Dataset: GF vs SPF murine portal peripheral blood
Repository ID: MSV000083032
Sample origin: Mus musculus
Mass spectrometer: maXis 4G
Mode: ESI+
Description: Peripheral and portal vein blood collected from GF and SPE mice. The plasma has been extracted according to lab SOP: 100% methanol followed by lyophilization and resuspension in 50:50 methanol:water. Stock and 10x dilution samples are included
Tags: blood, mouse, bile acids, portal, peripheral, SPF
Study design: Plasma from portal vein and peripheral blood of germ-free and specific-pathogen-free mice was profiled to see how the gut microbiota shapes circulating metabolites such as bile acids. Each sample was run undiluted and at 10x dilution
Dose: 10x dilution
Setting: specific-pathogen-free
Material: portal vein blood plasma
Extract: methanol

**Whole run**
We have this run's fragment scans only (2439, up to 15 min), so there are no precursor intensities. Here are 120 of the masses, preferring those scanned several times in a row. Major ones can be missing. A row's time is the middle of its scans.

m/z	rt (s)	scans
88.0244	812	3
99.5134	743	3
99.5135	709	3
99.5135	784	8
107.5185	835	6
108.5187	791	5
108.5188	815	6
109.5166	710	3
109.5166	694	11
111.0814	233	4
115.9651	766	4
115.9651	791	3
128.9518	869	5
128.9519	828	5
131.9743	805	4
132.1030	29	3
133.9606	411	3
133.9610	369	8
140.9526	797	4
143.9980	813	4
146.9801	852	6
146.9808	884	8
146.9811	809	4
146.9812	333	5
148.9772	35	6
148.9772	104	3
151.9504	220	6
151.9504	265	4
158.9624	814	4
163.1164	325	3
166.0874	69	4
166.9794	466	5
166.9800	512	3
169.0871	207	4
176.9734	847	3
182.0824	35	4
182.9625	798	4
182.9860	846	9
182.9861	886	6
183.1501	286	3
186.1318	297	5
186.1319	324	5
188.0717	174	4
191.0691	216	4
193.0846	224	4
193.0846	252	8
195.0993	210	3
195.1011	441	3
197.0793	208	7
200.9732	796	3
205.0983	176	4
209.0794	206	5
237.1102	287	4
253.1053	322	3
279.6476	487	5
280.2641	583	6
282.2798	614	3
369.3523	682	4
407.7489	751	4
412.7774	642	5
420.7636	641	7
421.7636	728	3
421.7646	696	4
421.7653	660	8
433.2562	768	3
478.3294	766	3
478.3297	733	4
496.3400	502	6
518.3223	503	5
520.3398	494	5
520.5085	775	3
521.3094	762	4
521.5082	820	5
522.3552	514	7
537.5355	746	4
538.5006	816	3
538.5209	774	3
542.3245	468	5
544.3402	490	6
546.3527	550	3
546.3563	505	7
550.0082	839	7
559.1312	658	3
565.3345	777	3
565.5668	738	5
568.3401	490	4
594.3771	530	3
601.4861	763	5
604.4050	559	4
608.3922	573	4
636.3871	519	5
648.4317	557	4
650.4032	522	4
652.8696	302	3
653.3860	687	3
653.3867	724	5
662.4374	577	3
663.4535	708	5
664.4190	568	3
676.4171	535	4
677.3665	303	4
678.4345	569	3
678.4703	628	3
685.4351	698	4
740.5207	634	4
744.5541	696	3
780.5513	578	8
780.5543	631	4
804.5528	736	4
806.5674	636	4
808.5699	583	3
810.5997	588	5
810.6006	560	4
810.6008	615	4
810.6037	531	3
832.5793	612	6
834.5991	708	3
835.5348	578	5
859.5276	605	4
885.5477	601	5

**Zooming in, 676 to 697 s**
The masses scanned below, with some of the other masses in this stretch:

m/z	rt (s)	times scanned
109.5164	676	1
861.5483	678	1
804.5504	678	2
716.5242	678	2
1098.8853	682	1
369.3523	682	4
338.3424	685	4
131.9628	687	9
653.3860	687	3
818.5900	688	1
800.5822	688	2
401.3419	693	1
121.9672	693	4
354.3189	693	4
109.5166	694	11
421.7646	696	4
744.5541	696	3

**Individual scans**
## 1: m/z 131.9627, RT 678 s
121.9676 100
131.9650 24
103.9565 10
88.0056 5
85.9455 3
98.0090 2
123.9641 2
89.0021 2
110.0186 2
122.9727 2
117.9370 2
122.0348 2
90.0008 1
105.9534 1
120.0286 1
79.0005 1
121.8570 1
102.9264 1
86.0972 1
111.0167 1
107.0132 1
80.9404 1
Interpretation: Likely inorganic or metal-containing ion.

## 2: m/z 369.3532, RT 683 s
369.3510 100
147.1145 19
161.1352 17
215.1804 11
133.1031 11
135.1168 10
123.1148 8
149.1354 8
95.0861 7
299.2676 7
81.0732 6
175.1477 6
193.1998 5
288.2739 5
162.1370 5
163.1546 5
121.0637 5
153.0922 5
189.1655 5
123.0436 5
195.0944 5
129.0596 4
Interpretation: Ion formula probably C27H45+.

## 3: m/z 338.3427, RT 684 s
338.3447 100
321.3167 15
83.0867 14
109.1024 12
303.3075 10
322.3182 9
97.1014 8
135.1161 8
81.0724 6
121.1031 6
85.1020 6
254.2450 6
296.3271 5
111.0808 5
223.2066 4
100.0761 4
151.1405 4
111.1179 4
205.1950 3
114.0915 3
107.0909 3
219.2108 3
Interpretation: Tentatively the lipid FA 22:1 amide (C22H43NO, [M+H]+).
Fragment ions:
  83.0867 C6H11+
  85.1020 C6H13+
  97.1014 C7H13+
  100.0761 C5H10NO+
  109.1024 C8H13+
  111.0808 C7H11O+
  111.1179 C8H15+
  114.0915 C6H12NO+
  223.2066 C15H27O+
  303.3075 C22H39+
  321.3167 C22H41O+
  338.3447 precursor

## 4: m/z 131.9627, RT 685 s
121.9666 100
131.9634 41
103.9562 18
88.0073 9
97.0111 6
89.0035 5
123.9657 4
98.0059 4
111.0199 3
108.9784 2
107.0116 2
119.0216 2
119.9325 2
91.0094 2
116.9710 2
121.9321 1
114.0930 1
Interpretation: Likely inorganic or metal-containing ion.

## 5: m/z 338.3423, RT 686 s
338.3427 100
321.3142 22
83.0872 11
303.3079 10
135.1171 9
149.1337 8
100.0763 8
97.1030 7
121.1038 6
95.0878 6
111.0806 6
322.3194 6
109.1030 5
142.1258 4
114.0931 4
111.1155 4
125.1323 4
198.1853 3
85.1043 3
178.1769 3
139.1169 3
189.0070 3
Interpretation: Composition C22H44NO+; not identified further.

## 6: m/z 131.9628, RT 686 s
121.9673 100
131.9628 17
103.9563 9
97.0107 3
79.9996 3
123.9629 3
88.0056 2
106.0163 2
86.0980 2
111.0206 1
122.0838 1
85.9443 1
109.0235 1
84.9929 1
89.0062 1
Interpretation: Likely inorganic or metal-containing ion.

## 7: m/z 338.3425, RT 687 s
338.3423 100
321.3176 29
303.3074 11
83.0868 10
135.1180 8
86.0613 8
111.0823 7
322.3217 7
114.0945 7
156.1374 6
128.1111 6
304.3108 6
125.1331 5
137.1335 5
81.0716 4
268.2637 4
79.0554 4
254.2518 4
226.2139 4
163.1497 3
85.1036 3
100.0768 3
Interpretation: Likely formula C22H43NO ([M+H]+, ion C22H44NO+).
Fragment ions:
  79.0554 C6H7+
  83.0868 C6H11+
  86.0613 C4H8NO+
  100.0768 C5H10NO+
  125.1331 C9H17+
  135.1180 C10H15+
  137.1335 C10H17+
  163.1497 C12H19+
  268.2637 C17H34NO+
  303.3074 C22H39+
  321.3176 C22H41O+
  338.3423 precursor

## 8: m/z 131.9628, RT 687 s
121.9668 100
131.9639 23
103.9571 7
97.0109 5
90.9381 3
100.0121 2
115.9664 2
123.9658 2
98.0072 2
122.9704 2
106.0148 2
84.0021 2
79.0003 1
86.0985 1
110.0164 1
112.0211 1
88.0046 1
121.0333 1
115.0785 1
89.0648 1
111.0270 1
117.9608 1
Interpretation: Likely inorganic or metal-containing ion.

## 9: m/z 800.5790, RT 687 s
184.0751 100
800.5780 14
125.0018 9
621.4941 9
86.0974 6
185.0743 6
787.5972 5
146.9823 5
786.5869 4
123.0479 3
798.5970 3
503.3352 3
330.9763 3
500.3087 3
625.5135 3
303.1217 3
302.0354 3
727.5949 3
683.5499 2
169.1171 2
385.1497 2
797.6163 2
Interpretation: Likely the lipid PC 36:3;O (C44H82NO9P, [M+H]+).
Fragment ions:
  86.0974 C5H12N+
  184.0751 C5H15NO4P+
  800.5780 precursor

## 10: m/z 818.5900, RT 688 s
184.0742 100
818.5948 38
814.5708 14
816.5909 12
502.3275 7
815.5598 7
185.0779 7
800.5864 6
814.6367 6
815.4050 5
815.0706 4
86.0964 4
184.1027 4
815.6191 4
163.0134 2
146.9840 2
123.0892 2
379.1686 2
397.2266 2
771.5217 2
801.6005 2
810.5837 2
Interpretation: Likely formula C44H84NO10P ([M+H]+, ion C44H85NO10P+).
Fragment ions:
  184.0742 C5H15NO4P+
  800.5864 C44H83NO9P+

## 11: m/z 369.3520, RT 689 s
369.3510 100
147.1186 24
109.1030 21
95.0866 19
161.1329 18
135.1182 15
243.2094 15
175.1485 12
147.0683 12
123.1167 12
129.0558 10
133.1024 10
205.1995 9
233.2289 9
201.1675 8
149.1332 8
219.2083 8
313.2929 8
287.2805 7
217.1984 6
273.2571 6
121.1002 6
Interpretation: Composition C27H45+; not identified further.

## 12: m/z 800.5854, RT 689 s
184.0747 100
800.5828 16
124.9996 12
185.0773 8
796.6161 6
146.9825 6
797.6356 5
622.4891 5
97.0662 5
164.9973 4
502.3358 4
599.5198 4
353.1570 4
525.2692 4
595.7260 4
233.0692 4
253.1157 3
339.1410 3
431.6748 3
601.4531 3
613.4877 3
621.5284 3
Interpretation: Tentatively the lipid PC 36:3;O (C44H82NO9P, [M+H]+). A better scan would help confirm this.
Fragment ions:
  97.0662 C6H9O+
  124.9996 C2H6O4P+
  184.0747 C5H15NO4P+
  800.5828 precursor

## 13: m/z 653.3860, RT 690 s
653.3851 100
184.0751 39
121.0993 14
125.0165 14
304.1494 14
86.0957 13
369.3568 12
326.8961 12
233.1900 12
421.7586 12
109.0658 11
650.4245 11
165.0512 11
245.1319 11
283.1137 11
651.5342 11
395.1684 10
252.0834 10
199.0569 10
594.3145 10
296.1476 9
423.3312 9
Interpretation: Mass differences fit C3H9N to 594.3145.

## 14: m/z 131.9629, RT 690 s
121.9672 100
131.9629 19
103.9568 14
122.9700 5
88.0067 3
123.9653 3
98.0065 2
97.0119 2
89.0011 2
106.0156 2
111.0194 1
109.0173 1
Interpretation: Likely inorganic or metal-containing ion.

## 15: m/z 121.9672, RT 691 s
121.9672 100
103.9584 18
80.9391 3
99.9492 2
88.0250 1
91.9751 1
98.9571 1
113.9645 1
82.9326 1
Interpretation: Likely inorganic or metal-containing ion.

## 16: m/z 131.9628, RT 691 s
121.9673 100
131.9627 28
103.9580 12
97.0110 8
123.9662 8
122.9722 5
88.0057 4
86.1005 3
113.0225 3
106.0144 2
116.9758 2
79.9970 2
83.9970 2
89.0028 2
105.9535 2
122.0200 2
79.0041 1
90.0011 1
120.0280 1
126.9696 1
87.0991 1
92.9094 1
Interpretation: Likely inorganic or metal-containing ion.

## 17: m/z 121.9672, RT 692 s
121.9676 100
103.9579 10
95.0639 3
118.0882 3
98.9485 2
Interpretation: Likely inorganic or metal-containing ion. A better scan would help confirm this.

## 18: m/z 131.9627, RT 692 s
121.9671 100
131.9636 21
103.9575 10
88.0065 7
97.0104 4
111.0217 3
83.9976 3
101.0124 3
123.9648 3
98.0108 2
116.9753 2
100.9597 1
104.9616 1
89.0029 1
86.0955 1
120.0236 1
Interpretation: Likely inorganic or metal-containing ion.

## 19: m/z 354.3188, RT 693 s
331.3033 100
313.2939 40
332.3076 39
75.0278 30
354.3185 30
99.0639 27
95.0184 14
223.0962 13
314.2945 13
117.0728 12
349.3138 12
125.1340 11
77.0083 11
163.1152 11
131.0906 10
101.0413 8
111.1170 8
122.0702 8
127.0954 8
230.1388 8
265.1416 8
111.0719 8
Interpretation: Unknown.

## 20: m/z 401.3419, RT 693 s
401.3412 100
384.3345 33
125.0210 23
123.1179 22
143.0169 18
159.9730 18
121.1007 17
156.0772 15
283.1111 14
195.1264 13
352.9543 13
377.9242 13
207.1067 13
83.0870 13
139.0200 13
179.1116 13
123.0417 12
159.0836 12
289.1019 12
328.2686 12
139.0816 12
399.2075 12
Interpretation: Ion formula probably C27H45O2+. Much of the strong signal is not assigned to this ion.

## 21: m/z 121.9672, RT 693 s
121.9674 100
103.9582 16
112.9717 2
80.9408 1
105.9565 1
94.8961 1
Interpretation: Likely inorganic or metal-containing ion.

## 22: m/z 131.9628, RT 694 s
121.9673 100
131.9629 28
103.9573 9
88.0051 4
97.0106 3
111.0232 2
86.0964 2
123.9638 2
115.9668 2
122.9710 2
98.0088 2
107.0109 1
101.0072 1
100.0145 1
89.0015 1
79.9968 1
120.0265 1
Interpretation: Likely inorganic or metal-containing ion.

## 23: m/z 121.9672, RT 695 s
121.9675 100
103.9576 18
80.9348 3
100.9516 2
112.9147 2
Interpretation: Likely inorganic or metal-containing ion.

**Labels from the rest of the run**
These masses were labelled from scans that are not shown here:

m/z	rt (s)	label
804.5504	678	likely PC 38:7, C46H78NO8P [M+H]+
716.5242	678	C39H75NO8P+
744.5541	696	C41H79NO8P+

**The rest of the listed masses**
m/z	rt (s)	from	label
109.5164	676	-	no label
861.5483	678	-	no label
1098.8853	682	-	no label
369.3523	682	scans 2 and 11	tentatively C27H45+
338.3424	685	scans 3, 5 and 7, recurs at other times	tentatively FA 22:1 amide, C22H43NO [M+H]+, usually a lab contaminant (perhaps background, or a peak's tail)
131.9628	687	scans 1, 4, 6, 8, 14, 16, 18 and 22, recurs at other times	probably an inorganic or metal-containing ion (perhaps background, or a peak's tail)
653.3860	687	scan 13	no label
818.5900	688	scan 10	probably C44H84NO10P [M+H]+
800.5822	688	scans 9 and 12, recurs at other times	likely PC 36:3;O, C44H82NO9P [M+H]+ (perhaps background, or a peak's tail)
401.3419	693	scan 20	tentatively C27H45O2+ (the spectrum may be mixed)
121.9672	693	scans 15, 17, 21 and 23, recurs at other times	probably an inorganic or metal-containing ion (perhaps background, or a peak's tail)
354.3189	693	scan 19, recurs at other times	no label (perhaps background, or a peak's tail)
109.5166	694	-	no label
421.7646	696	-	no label